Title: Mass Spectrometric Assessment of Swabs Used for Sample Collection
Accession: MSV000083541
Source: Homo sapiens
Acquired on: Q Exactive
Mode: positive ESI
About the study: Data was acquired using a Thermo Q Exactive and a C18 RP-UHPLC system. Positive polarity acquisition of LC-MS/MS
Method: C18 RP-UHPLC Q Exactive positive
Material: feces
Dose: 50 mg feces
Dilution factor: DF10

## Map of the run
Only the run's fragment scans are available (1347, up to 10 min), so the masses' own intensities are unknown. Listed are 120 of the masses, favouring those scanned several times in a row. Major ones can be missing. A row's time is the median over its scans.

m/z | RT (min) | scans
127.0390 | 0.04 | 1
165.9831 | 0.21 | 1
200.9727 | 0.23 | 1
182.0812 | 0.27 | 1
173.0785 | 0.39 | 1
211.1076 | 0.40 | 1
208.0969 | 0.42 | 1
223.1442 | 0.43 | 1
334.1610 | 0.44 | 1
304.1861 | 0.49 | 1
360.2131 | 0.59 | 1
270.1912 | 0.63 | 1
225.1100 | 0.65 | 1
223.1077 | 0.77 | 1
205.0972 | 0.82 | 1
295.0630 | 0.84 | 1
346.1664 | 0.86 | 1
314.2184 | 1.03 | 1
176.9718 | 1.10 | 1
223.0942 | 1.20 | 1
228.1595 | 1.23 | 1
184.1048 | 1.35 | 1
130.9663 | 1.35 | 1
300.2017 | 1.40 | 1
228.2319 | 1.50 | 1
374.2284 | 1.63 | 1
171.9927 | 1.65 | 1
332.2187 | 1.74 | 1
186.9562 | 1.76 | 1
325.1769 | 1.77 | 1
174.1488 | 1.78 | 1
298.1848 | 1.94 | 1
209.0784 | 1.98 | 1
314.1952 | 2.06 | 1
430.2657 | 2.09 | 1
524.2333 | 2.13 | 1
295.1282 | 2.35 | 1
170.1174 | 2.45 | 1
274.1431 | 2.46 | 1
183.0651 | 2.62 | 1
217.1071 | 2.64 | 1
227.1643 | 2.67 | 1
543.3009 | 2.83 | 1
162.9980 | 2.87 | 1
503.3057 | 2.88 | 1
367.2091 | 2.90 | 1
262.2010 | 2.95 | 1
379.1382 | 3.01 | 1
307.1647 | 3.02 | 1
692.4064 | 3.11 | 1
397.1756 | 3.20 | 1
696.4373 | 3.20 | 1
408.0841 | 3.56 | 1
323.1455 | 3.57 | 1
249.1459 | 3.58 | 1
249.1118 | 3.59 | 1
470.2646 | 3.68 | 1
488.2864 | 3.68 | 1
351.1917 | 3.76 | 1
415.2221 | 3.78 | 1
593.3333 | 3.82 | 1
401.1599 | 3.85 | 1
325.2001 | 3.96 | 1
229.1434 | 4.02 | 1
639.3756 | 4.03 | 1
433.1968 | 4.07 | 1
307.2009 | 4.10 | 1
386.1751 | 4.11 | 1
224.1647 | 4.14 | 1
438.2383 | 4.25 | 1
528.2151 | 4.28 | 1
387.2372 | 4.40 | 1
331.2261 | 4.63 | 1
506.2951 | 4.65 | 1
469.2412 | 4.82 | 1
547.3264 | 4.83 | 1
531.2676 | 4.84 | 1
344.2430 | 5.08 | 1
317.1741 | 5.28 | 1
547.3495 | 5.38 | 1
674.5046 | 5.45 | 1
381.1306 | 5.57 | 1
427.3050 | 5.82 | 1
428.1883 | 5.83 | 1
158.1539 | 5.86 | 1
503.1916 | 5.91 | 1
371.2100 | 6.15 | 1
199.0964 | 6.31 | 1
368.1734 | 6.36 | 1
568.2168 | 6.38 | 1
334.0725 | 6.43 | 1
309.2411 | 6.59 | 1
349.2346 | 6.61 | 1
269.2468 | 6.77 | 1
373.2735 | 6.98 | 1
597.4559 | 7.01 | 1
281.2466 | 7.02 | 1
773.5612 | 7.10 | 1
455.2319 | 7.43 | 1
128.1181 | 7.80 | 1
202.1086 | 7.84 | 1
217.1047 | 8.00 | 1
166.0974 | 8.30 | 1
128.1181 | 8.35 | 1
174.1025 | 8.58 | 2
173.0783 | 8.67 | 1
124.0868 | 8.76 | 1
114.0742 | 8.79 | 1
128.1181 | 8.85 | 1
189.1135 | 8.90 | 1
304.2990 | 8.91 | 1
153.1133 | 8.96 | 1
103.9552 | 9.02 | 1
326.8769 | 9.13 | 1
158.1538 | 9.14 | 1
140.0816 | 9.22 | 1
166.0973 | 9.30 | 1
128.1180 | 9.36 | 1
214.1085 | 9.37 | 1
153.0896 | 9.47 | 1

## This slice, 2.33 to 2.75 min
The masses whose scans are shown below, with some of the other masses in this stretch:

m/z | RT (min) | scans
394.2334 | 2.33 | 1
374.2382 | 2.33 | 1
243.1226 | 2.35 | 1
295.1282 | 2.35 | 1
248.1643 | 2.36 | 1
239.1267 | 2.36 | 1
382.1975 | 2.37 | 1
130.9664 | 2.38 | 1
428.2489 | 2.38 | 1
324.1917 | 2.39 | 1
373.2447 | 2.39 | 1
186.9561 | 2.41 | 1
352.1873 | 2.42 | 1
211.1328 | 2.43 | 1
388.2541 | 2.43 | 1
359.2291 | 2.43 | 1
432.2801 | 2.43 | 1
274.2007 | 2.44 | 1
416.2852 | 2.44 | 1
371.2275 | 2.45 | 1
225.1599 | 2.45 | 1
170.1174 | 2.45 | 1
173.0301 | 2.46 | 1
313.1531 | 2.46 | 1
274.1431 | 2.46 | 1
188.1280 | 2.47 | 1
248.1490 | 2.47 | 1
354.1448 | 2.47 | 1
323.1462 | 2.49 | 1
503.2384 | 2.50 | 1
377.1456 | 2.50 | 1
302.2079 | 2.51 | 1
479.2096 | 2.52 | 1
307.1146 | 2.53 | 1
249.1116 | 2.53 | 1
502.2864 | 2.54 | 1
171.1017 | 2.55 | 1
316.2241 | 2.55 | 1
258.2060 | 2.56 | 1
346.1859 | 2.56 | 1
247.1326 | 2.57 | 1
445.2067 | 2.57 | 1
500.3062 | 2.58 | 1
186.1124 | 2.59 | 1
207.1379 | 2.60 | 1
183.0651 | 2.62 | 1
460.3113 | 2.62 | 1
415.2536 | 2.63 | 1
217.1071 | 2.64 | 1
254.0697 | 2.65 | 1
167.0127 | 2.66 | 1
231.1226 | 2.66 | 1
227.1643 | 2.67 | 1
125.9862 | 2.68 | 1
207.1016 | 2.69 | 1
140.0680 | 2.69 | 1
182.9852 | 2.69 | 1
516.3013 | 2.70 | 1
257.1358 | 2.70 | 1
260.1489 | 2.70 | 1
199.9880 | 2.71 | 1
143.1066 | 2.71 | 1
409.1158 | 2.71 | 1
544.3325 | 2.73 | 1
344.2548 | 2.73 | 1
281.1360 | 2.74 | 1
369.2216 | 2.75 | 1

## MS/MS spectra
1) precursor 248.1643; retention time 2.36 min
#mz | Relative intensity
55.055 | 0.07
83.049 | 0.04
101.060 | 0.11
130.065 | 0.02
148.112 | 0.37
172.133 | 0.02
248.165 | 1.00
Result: The ion is C15H22NO2+. Confidence 1.00.
Assigned peaks:
  m/z 248.165 precursor
  m/z 172.133 C9H18NO2+
  m/z 148.112 C10H14N+
  m/z 130.065 C9H8N+
  m/z 101.060 C5H9O2+
  m/z 83.049 C5H7O+
  m/z 55.055 C4H7+

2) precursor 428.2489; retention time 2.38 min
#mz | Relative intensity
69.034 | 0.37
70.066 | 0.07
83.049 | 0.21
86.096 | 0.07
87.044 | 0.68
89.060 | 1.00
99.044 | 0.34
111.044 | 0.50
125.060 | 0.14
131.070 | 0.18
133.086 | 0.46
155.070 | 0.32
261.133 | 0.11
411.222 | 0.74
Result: C18H38NO10+; most likely C18H34O10 as [M+NH4]+. No structure assigned. Confidence 0.97.
Assigned peaks:
  m/z 411.222 C18H35O10+
  m/z 155.070 C8H11O3+
  m/z 133.086 C6H13O3+
  m/z 131.070 C6H11O3+
  m/z 125.060 C7H9O2+
  m/z 111.044 C6H7O2+
  m/z 99.044 C5H7O2+
  m/z 89.060 C4H9O2+
  m/z 87.044 C4H7O2+
  m/z 83.049 C5H7O+
  m/z 69.034 C4H5O+

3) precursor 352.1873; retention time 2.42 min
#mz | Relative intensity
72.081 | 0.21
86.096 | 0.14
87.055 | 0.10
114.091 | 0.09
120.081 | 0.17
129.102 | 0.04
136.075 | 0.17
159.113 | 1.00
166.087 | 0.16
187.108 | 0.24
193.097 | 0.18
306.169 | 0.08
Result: [M+H]+ of C17H25N3O5; a weak lead is Val-Ser-Phe, CC(C)C(N)C(=O)NC(CO)C(=O)NC(Cc1ccccc1)C(=O)O or something close to it. Confidence 0.68.
Assigned peaks:
  m/z 193.097 C10H13N2O2+
  m/z 187.108 C8H15N2O3+
  m/z 166.087 C9H12NO2+
  m/z 159.113 C7H15N2O2+
  m/z 136.075 C8H10NO+
  m/z 129.102 C6H13N2O+
  m/z 120.081 C8H10N+
  m/z 114.091 C6H12NO+
  m/z 87.055 C3H7N2O+
  m/z 86.096 C5H12N+
  m/z 72.081 C4H10N+

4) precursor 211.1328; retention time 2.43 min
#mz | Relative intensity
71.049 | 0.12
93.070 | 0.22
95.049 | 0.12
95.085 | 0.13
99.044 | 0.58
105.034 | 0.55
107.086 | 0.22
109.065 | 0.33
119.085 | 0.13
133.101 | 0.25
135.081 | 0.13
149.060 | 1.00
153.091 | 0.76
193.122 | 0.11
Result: The ion is C12H19O3+. Confidence 0.99.
Assigned peaks:
  m/z 193.122 C12H17O2+
  m/z 153.091 C9H13O2+
  m/z 149.060 C9H9O2+
  m/z 135.081 C9H11O+
  m/z 133.101 C10H13+
  m/z 119.085 C9H11+
  m/z 109.065 C7H9O+
  m/z 107.086 C8H11+
  m/z 105.034 C7H5O+
  m/z 99.044 C5H7O2+
  m/z 95.085 C7H11+
  m/z 95.049 C6H7O+
  m/z 93.070 C7H9+
  m/z 71.049 C4H7O+

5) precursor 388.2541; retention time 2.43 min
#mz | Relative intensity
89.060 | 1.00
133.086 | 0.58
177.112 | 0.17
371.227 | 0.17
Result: C16H34O9, seen as [M+NH4]+; assigned to Octaethylene glycol, OCCOCCOCCOCCOCCOCCOCCOCCO. Confidence 0.90.
Candidates for C16H34O9 [M+NH4]+, with the chance of each:
  Octaethylene glycol, OCCOCCOCCOCCOCCOCCOCCOCCO: 0.90
  other: 0.10
Assigned peaks:
  m/z 371.227 C16H35O9+
  m/z 177.112 C8H17O4+ from *CCOCCOCCOCCO
  m/z 133.086 C6H13O3+ from *CCOCCOCCO
  m/z 89.060 C4H9O2+ from *CCOCCO

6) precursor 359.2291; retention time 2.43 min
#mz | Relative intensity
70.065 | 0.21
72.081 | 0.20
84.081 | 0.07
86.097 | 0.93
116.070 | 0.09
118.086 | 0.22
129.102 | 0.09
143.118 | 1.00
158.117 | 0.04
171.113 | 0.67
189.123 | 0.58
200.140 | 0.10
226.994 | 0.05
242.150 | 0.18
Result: C16H31N4O5+; most likely C16H30N4O5 as [M+H]+. No structure assigned. Confidence 0.98.
Assigned peaks:
  m/z 242.150 C11H20N3O3+
  m/z 200.140 C9H18N3O2+
  m/z 189.123 C8H17N2O3+
  m/z 171.113 C8H15N2O2+
  m/z 158.117 C8H16NO2+
  m/z 143.118 C7H15N2O+
  m/z 129.102 C6H13N2O+
  m/z 118.086 C5H12NO2+
  m/z 116.070 C5H10NO2+
  m/z 86.097 C5H12N+
  m/z 84.081 C5H10N+
  m/z 72.081 C4H10N+
  m/z 70.065 C4H8N+

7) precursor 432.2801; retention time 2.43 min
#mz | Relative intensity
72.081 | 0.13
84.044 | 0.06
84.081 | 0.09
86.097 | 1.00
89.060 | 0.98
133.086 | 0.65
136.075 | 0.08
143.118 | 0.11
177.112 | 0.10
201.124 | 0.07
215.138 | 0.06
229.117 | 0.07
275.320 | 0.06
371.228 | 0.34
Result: The ion is C18H42NO10+. Confidence 1.00.
Assigned peaks:
  m/z 371.228 C16H35O9+
  m/z 177.112 C8H17O4+
  m/z 133.086 C6H13O3+
  m/z 89.060 C4H9O2+

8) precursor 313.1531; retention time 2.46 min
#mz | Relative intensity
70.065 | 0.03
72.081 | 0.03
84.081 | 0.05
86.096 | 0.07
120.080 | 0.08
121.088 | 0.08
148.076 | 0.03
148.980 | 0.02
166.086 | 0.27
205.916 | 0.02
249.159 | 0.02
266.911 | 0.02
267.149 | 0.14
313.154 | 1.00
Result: C18H21N2O3+; most likely C18H20N2O3 as [M+H]+. No structure assigned. Confidence 0.95.
Candidates for C18H20N2O3 [M+H]+, with the chance of each:
  Phe-Phe, NC(Cc1ccccc1)C(=O)NC(Cc1ccccc1)C(=O)O: 0.28
  other: 0.72
Assigned peaks:
  m/z 313.154 precursor
  m/z 267.149 C17H19N2O+
  m/z 166.086 C9H12NO2+
  m/z 148.076 C9H10NO+
  m/z 121.088 C8H11N+•
  m/z 120.080 C8H10N+
  m/z 86.096 C5H12N+
  m/z 84.081 C5H10N+
  m/z 72.081 C4H10N+
  m/z 70.065 C4H8N+

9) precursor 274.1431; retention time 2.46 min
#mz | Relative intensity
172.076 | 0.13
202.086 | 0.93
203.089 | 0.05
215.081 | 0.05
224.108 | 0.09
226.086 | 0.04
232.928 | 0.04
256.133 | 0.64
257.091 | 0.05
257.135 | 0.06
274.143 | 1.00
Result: C16H20NO3+; most likely C16H19NO3 as [M+H]+. No structure assigned. Confidence 0.82. Class: Quinolines and derivatives.
Candidates, with the chance of each:
  Edulinine, COc1c(CC(O)C(C)(C)O)c(=O)n(C)c2ccccc12 as [M+H-H2O]+: 0.08
  Orijanone, COc1c(CC(=O)C(C)C)c(=O)n(C)c2ccccc12 as [M+H]+: 0.07
  COc1c2c(nc3c(C)cccc13)OC(C(C)(C)O)C2 as [M+H]+ (in silico): 0.04
  COc1c(CC2OC2(C)C)c(=O)n(C)c2ccccc12 as [M+H]+: 0.04
  other: 0.77
Assigned peaks:
  m/z 274.143 precursor
  m/z 256.133 C16H18NO2+
  m/z 226.086 C14H12NO2+
  m/z 224.108 C15H14NO+
  m/z 202.086 C12H12NO2+
  m/z 172.076 C11H10NO+

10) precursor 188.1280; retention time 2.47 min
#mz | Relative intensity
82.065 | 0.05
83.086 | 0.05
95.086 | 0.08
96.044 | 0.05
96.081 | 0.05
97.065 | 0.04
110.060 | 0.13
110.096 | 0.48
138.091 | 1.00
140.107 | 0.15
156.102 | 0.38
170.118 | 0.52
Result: C9H18NO3+; most likely C9H17NO3 as [M+H]+. No structure assigned. Confidence 0.99.
Assigned peaks:
  m/z 170.118 C9H16NO2+
  m/z 156.102 C8H14NO2+
  m/z 140.107 C8H14NO+
  m/z 138.091 C8H12NO+
  m/z 110.096 C7H12N+
  m/z 110.060 C6H8NO+
  m/z 97.065 C6H9O+
  m/z 96.081 C6H10N+
  m/z 96.044 C5H6NO+
  m/z 95.086 C7H11+
  m/z 83.086 C6H11+
  m/z 82.065 C5H8N+

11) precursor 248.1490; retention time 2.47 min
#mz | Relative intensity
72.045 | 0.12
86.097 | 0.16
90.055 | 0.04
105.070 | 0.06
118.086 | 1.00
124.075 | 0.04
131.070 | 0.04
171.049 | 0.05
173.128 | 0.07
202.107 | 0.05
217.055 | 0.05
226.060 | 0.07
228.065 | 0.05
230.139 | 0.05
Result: C11H22NO5+; most likely C11H21NO5 as [M+H]+. No structure assigned. Confidence 0.95.
Assigned peaks:
  m/z 230.139 C11H20NO4+
  m/z 202.107 C9H16NO4+
  m/z 131.070 C6H11O3+
  m/z 124.075 C7H10NO+
  m/z 118.086 C5H12NO2+
  m/z 105.070 C8H9+
  m/z 90.055 C3H8NO2+
  m/z 86.097 C5H12N+
  m/z 72.045 C3H6NO+

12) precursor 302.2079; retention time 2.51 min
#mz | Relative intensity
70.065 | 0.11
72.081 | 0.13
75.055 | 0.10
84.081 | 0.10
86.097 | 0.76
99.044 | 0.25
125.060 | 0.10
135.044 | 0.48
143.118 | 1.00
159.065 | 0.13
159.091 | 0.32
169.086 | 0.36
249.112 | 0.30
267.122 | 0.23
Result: C14H28N3O4+; most likely C14H27N3O4 as [M+H]+. No structure assigned. A better scan would help confirm this. Confidence 0.88.
Candidates for C14H27N3O4 [M+H]+, with the chance of each:
  Gly-Ile-Ile, CCC(C)C(NC(=O)C(NC(=O)CN)C(C)CC)C(=O)O: 0.11
  other: 0.89
Assigned peaks:
  m/z 169.086 C9H13O3+
  m/z 159.091 C10H11N2+
  m/z 159.065 C7H11O4+
  m/z 143.118 C7H15N2O+
  m/z 135.044 C8H7O2+
  m/z 125.060 C7H9O2+
  m/z 99.044 C5H7O2+
  m/z 86.097 C5H12N+
  m/z 84.081 C5H10N+
  m/z 75.055 C2H7N2O+
  m/z 72.081 C4H10N+
  m/z 70.065 C4H8N+

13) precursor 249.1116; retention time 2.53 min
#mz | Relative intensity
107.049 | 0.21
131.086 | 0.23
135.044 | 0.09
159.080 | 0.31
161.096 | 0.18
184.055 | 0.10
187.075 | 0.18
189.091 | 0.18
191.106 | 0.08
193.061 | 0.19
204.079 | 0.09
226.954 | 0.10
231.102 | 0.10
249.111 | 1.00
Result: The ion is best explained as C14H17O4+.
Assigned peaks:
  m/z 249.111 precursor
  m/z 231.102 C14H15O3+
  m/z 204.079 C12H12O3+•
  m/z 191.106 C12H15O2+
  m/z 189.091 C12H13O2+
  m/z 187.075 C12H11O2+
  m/z 161.096 C11H13O+
  m/z 159.080 C11H11O+
  m/z 135.044 C8H7O2+
  m/z 131.086 C10H11+
  m/z 107.049 C7H7O+

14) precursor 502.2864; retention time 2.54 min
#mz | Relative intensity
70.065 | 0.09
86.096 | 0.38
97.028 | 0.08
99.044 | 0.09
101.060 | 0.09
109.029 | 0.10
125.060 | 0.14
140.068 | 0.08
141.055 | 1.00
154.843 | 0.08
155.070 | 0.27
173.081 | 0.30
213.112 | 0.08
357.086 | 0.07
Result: The ion is C21H44NO12+. Confidence 0.92.
Assigned peaks:
  m/z 213.112 C11H17O4+
  m/z 173.081 C8H13O4+
  m/z 155.070 C8H11O3+
  m/z 141.055 C7H9O3+
  m/z 125.060 C7H9O2+
  m/z 109.029 C6H5O2+
  m/z 101.060 C5H9O2+
  m/z 99.044 C5H7O2+
  m/z 97.028 C5H5O2+

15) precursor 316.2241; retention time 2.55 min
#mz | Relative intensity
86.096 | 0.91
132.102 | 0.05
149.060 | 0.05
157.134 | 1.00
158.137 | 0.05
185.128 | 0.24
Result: C15H30N3O4+; most likely C15H29N3O4 as [M+H]+. No structure assigned. Confidence 1.00.
Candidates for C15H29N3O4 [M+H]+, with the chance of each:
  Ala-Ile-Ile, CCC(C)C(NC(=O)C(NC(=O)C(C)N)C(C)CC)C(=O)O: 0.08
  Ala-Ile-Leu, CCC(C)C(NC(=O)C(C)N)C(=O)NC(CC(C)C)C(=O)O: 0.06
  Ala-Leu-Ile, CCC(C)C(NC(=O)C(CC(C)C)NC(=O)C(C)N)C(=O)O: 0.05
  Ala-Leu-Leu, CC(C)CC(NC(=O)C(CC(C)C)NC(=O)C(C)N)C(=O)O: 0.03
  other: 0.78
Assigned peaks:
  m/z 185.128 C9H17N2O2+
  m/z 157.134 C8H17N2O+
  m/z 149.060 C9H9O2+
  m/z 132.102 C6H14NO2+
  m/z 86.096 C5H12N+

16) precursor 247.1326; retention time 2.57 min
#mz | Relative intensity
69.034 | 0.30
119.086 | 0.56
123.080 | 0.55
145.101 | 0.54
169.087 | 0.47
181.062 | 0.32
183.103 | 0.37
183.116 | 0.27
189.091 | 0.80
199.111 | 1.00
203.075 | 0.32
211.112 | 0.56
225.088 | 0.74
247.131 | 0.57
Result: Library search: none. Formula: undetermined. Losses from the precursor: 2 H2O to 211.112, CH2O2 + H2O to 183.116, C6H6 to 169.087. Small ions: 169.087 C9H13O3+, 145.101 C11H13+, 119.086 C9H11+, 69.034 C4H5O+.

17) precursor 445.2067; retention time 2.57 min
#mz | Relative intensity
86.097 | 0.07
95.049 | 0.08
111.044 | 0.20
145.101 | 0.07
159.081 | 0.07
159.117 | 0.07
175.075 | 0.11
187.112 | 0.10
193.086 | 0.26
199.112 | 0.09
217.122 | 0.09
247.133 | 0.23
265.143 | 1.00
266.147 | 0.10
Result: C21H32O10, [M+H]+, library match (level 2). SMILES CC(C=CC1(O)C2(C)COC1(C)CC(OC1OC(CO)C(O)C(O)C1O)C2)=CC(=O)O Isomers are not excluded.
Assigned peaks:
  m/z 265.143 C15H21O4+
  m/z 247.133 C15H19O3+
  m/z 217.122 C14H17O2+
  m/z 199.112 C14H15O+
  m/z 193.086 C11H13O3+
  m/z 187.112 C13H15O+
  m/z 175.075 C11H11O2+
  m/z 159.117 C12H15+
  m/z 159.081 C11H11O+
  m/z 145.101 C11H13+
  m/z 111.044 C6H7O2+
  m/z 95.049 C6H7O+

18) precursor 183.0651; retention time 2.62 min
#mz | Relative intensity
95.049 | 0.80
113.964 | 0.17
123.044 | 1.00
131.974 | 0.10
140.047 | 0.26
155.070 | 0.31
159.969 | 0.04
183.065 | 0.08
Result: Putatively Syringaldehyde (C9H10O4, [M+H]+): O(C)c1cc(C=O)cc(OC)c1O.
Assigned peaks:
  m/z 183.065 precursor
  m/z 155.070 C8H11O3+
  m/z 140.047 C7H8O3+•
  m/z 123.044 C7H7O2+
  m/z 95.049 C6H7O+

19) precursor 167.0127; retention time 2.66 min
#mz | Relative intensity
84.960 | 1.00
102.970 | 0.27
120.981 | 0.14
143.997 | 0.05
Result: Probably not a sample metabolite as such: calcium adduct ion, CaC5H7N2O2+. Confidence 0.89.

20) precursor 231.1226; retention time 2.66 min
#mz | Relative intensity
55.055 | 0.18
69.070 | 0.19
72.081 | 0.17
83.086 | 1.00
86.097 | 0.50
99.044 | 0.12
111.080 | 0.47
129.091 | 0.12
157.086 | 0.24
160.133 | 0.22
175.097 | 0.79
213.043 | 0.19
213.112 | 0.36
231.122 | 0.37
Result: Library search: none. Formula: undetermined. Losses from the precursor: H2O to 213.112, C6H10O5 to 69.070. Small ions: 86.097 C5H12N+, 83.086 C6H11+, 72.081 C4H10N+, 69.070 C5H9+, 55.055 C4H7+. Possible markers: 86.097 (leucine or isoleucine immonium).

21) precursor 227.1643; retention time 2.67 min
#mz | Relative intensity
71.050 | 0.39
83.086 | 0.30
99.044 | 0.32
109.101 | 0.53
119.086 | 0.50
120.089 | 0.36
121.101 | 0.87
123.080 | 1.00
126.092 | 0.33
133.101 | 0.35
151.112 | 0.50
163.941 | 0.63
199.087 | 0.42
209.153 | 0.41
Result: C13H23O3+; most likely C13H22O3 as [M+H]+. No structure assigned. Confidence 0.93.
Assigned peaks:
  m/z 209.153 C13H21O2+
  m/z 151.112 C10H15O+
  m/z 133.101 C10H13+
  m/z 123.080 C8H11O+
  m/z 121.101 C9H13+
  m/z 119.086 C9H11+
  m/z 109.101 C8H13+
  m/z 99.044 C5H7O2+
  m/z 83.086 C6H11+
  m/z 71.050 C4H7O+

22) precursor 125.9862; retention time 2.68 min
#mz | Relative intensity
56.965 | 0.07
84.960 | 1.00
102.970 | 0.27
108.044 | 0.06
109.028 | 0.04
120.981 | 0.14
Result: Probably not a sample metabolite as such: calcium adduct ion, CaC3H4NO2+. Confidence 0.65.

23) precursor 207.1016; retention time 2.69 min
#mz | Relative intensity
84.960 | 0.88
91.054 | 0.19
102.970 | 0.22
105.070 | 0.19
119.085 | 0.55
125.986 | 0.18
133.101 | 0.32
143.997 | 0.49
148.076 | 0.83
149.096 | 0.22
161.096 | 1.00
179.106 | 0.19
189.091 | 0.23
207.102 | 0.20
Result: The ion is C12H15O3+. Confidence 1.00.
Assigned peaks:
  m/z 207.102 precursor
  m/z 189.091 C12H13O2+
  m/z 179.106 C11H15O2+
  m/z 161.096 C11H13O+
  m/z 149.096 C10H13O+
  m/z 133.101 C10H13+
  m/z 119.085 C9H11+
  m/z 105.070 C8H9+
  m/z 91.054 C7H7+

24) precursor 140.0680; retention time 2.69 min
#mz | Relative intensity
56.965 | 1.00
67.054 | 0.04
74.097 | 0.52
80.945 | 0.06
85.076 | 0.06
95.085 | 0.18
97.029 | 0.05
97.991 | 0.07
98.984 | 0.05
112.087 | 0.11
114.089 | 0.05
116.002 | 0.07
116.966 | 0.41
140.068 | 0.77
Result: Ion formula probably C5H11NNaO2+. This spectrum alone may not be enough to confirm it. Much of the strong signal is not assigned to this ion.

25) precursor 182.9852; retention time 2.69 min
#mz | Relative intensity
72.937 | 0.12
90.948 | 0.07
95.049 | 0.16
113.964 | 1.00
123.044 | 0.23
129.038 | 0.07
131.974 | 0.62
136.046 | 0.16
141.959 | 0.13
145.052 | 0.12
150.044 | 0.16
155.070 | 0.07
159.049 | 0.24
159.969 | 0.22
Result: Probably not a sample metabolite as such: iron adduct ion, FeC5H7N2O2+. Confidence 0.88.

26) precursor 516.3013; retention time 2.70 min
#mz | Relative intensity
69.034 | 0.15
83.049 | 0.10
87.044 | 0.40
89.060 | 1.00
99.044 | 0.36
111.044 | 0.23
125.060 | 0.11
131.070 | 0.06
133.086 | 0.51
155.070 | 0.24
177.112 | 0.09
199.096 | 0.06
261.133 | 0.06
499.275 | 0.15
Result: Ion formula probably C22H46NO12+. Confidence 0.69.
Candidates for C22H42O12 [M+NH4]+, with the chance of each:
  OCCOCCOCCOCCOC1COC2C(OCCOCCOCCOCCO)COC12: 0.28
  O=C(CCCCC(=O)OCCOCCOCCOCCO)OCCOCCOCCOCCO: 0.06
  OCCOCCOCCOCCOCCOC1COC2C(OCCOCCOCCO)COC12 (in silico): 0.03
  other: 0.63
Assigned peaks:
  m/z 499.275 C22H43O12+
  m/z 261.133 C12H21O6+
  m/z 199.096 C10H15O4+
  m/z 177.112 C8H17O4+
  m/z 155.070 C8H11O3+
  m/z 133.086 C6H13O3+
  m/z 131.070 C6H11O3+
  m/z 125.060 C7H9O2+
  m/z 111.044 C6H7O2+
  m/z 99.044 C5H7O2+
  m/z 89.060 C4H9O2+
  m/z 87.044 C4H7O2+
  m/z 83.049 C5H7O+
  m/z 69.034 C4H5O+

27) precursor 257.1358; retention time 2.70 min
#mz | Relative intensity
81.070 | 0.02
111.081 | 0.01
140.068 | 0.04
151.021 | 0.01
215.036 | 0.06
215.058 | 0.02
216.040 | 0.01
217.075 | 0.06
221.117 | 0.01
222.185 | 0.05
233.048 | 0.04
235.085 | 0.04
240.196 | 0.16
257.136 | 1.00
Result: The ion is C11H22NaO5+. This ion alone may not settle the call.

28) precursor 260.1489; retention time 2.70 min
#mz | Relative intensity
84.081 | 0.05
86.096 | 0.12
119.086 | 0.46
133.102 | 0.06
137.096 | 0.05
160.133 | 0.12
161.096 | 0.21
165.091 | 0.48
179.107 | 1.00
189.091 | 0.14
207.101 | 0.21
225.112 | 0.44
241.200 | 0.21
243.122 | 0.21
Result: The ion is C12H22NO5+. Confidence 1.00.
Assigned peaks:
  m/z 243.122 C12H19O5+
  m/z 225.112 C12H17O4+
  m/z 207.101 C12H15O3+
  m/z 189.091 C12H13O2+
  m/z 179.107 C11H15O2+
  m/z 165.091 C10H13O2+
  m/z 161.096 C11H13O+
  m/z 160.133 C8H18NO2+
  m/z 137.096 C9H13O+
  m/z 133.102 C10H13+
  m/z 119.086 C9H11+

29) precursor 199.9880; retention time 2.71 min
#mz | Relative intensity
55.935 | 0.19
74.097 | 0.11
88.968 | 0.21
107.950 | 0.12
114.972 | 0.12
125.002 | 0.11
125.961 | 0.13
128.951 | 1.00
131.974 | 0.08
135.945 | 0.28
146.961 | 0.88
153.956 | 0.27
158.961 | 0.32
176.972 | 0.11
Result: Reads as inorganic or metal-containing ion. Confidence 0.80.

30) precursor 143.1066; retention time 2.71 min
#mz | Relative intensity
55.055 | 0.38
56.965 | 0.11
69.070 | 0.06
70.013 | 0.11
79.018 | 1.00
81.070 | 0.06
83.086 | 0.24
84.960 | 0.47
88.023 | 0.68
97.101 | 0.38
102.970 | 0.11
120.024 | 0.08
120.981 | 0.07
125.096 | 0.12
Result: C8H15O2+; most likely C8H14O2 as [M+H]+. No structure assigned. Much of the strong signal is not assigned to this ion.

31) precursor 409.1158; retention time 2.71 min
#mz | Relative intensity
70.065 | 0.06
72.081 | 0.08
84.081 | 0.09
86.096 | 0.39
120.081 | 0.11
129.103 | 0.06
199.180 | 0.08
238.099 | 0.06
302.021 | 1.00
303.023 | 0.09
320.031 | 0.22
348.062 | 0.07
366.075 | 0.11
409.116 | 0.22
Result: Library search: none. Formula: undetermined. Small ions: 129.103 C6H13N2O+, 120.081 C8H10N+, 86.096 C5H12N+, 84.081 C5H10N+, 72.081 C4H10N+, 70.065 C4H8N+. Possible markers: 86.096 (leucine or isoleucine immonium).

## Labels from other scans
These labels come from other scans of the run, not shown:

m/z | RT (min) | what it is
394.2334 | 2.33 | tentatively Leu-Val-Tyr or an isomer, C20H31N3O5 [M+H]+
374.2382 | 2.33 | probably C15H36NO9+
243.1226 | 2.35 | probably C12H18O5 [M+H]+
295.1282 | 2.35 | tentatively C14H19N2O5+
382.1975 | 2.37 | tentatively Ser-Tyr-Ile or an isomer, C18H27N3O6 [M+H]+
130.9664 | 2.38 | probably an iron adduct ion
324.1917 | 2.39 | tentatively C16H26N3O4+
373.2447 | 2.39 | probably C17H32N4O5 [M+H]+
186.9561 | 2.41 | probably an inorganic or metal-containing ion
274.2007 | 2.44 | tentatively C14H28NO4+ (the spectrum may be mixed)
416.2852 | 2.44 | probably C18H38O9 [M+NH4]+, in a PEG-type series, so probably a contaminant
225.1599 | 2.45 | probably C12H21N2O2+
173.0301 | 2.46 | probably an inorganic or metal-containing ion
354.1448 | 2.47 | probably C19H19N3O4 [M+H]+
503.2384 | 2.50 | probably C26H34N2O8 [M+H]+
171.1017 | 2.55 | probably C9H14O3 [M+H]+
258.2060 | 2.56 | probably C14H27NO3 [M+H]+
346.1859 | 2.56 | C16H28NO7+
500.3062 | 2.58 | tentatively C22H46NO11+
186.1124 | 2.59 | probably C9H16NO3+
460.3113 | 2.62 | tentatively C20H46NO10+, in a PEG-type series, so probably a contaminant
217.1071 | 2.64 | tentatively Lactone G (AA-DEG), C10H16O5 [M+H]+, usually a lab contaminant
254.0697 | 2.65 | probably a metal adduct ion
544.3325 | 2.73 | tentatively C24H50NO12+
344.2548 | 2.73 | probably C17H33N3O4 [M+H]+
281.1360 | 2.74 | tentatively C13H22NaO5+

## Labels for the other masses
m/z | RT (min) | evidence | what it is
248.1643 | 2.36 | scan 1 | C15H22NO2+
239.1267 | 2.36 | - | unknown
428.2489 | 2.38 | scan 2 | probably C18H34O10 [M+NH4]+
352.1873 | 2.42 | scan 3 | tentatively Val-Ser-Phe or an isomer, C17H25N3O5 [M+H]+
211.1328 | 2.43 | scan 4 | C12H19O3+
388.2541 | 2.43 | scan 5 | Octaethylene glycol, C16H34O9 [M+NH4]+, usually a lab contaminant
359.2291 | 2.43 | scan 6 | probably C16H30N4O5 [M+H]+
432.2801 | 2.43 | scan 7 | C18H42NO10+
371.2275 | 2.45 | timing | probably [M+H]+ of the molecule that gives 388.2541 (Octaethylene glycol), usually a lab contaminant
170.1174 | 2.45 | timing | probably [M+H-H2O]+ of the molecule that gives 188.1280 (C9H17NO3)
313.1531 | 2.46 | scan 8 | probably C18H20N2O3 [M+H]+
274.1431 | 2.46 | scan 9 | probably C16H19NO3 [M+H]+
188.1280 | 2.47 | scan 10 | probably C9H17NO3 [M+H]+
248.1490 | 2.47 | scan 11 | probably C11H21NO5 [M+H]+
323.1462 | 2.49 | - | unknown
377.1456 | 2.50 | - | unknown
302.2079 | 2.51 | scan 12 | probably C14H27N3O4 [M+H]+
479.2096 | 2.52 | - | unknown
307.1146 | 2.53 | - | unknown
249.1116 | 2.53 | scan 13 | C14H17O4+
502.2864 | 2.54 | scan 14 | C21H44NO12+
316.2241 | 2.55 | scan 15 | probably C15H29N3O4 [M+H]+
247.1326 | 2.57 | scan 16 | unknown
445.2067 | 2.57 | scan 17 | putatively CC(C=CC1(O)C2(C)COC1(C)CC(OC1OC(CO)C(O)C(O)C1O)C2)=CC(=O)O or an isomer, C21H32O10 [M+H]+
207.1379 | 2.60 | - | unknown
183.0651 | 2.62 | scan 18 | putatively Syringaldehyde, C9H10O4 [M+H]+
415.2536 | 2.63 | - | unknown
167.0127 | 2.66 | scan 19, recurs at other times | probably a calcium adduct ion (perhaps background, or a peak's tail)
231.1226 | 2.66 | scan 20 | unknown
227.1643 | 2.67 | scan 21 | probably C13H22O3 [M+H]+
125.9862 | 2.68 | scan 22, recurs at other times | probably a calcium adduct ion (perhaps background, or a peak's tail)
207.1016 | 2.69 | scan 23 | C12H15O3+
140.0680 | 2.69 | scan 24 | tentatively C5H11NNaO2+ (the spectrum may be mixed)
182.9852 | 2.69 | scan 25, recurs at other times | probably an iron adduct ion (perhaps background, or a peak's tail)
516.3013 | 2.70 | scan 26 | tentatively C22H46NO12+
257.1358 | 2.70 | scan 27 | probably C11H22NaO5+
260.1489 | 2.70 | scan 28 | C12H22NO5+
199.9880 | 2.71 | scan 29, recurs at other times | probably an inorganic or metal-containing ion (perhaps background, or a peak's tail)
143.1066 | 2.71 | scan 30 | probably C8H14O2 [M+H]+ (the spectrum may be mixed)
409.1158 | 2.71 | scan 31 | unknown
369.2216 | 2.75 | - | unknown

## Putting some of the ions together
- At 2.43 min, 2 masses probably come from one molecule, Octaethylene glycol (C16H34O9), usually a lab contaminant: 388.2541 [M+NH4]+ and 371.2275 [M+H]+.
- At 2.47 min, 2 masses probably come from one molecule, C9H17NO3: 188.1280 [M+H]+ and 170.1174 [M+H-H2O]+.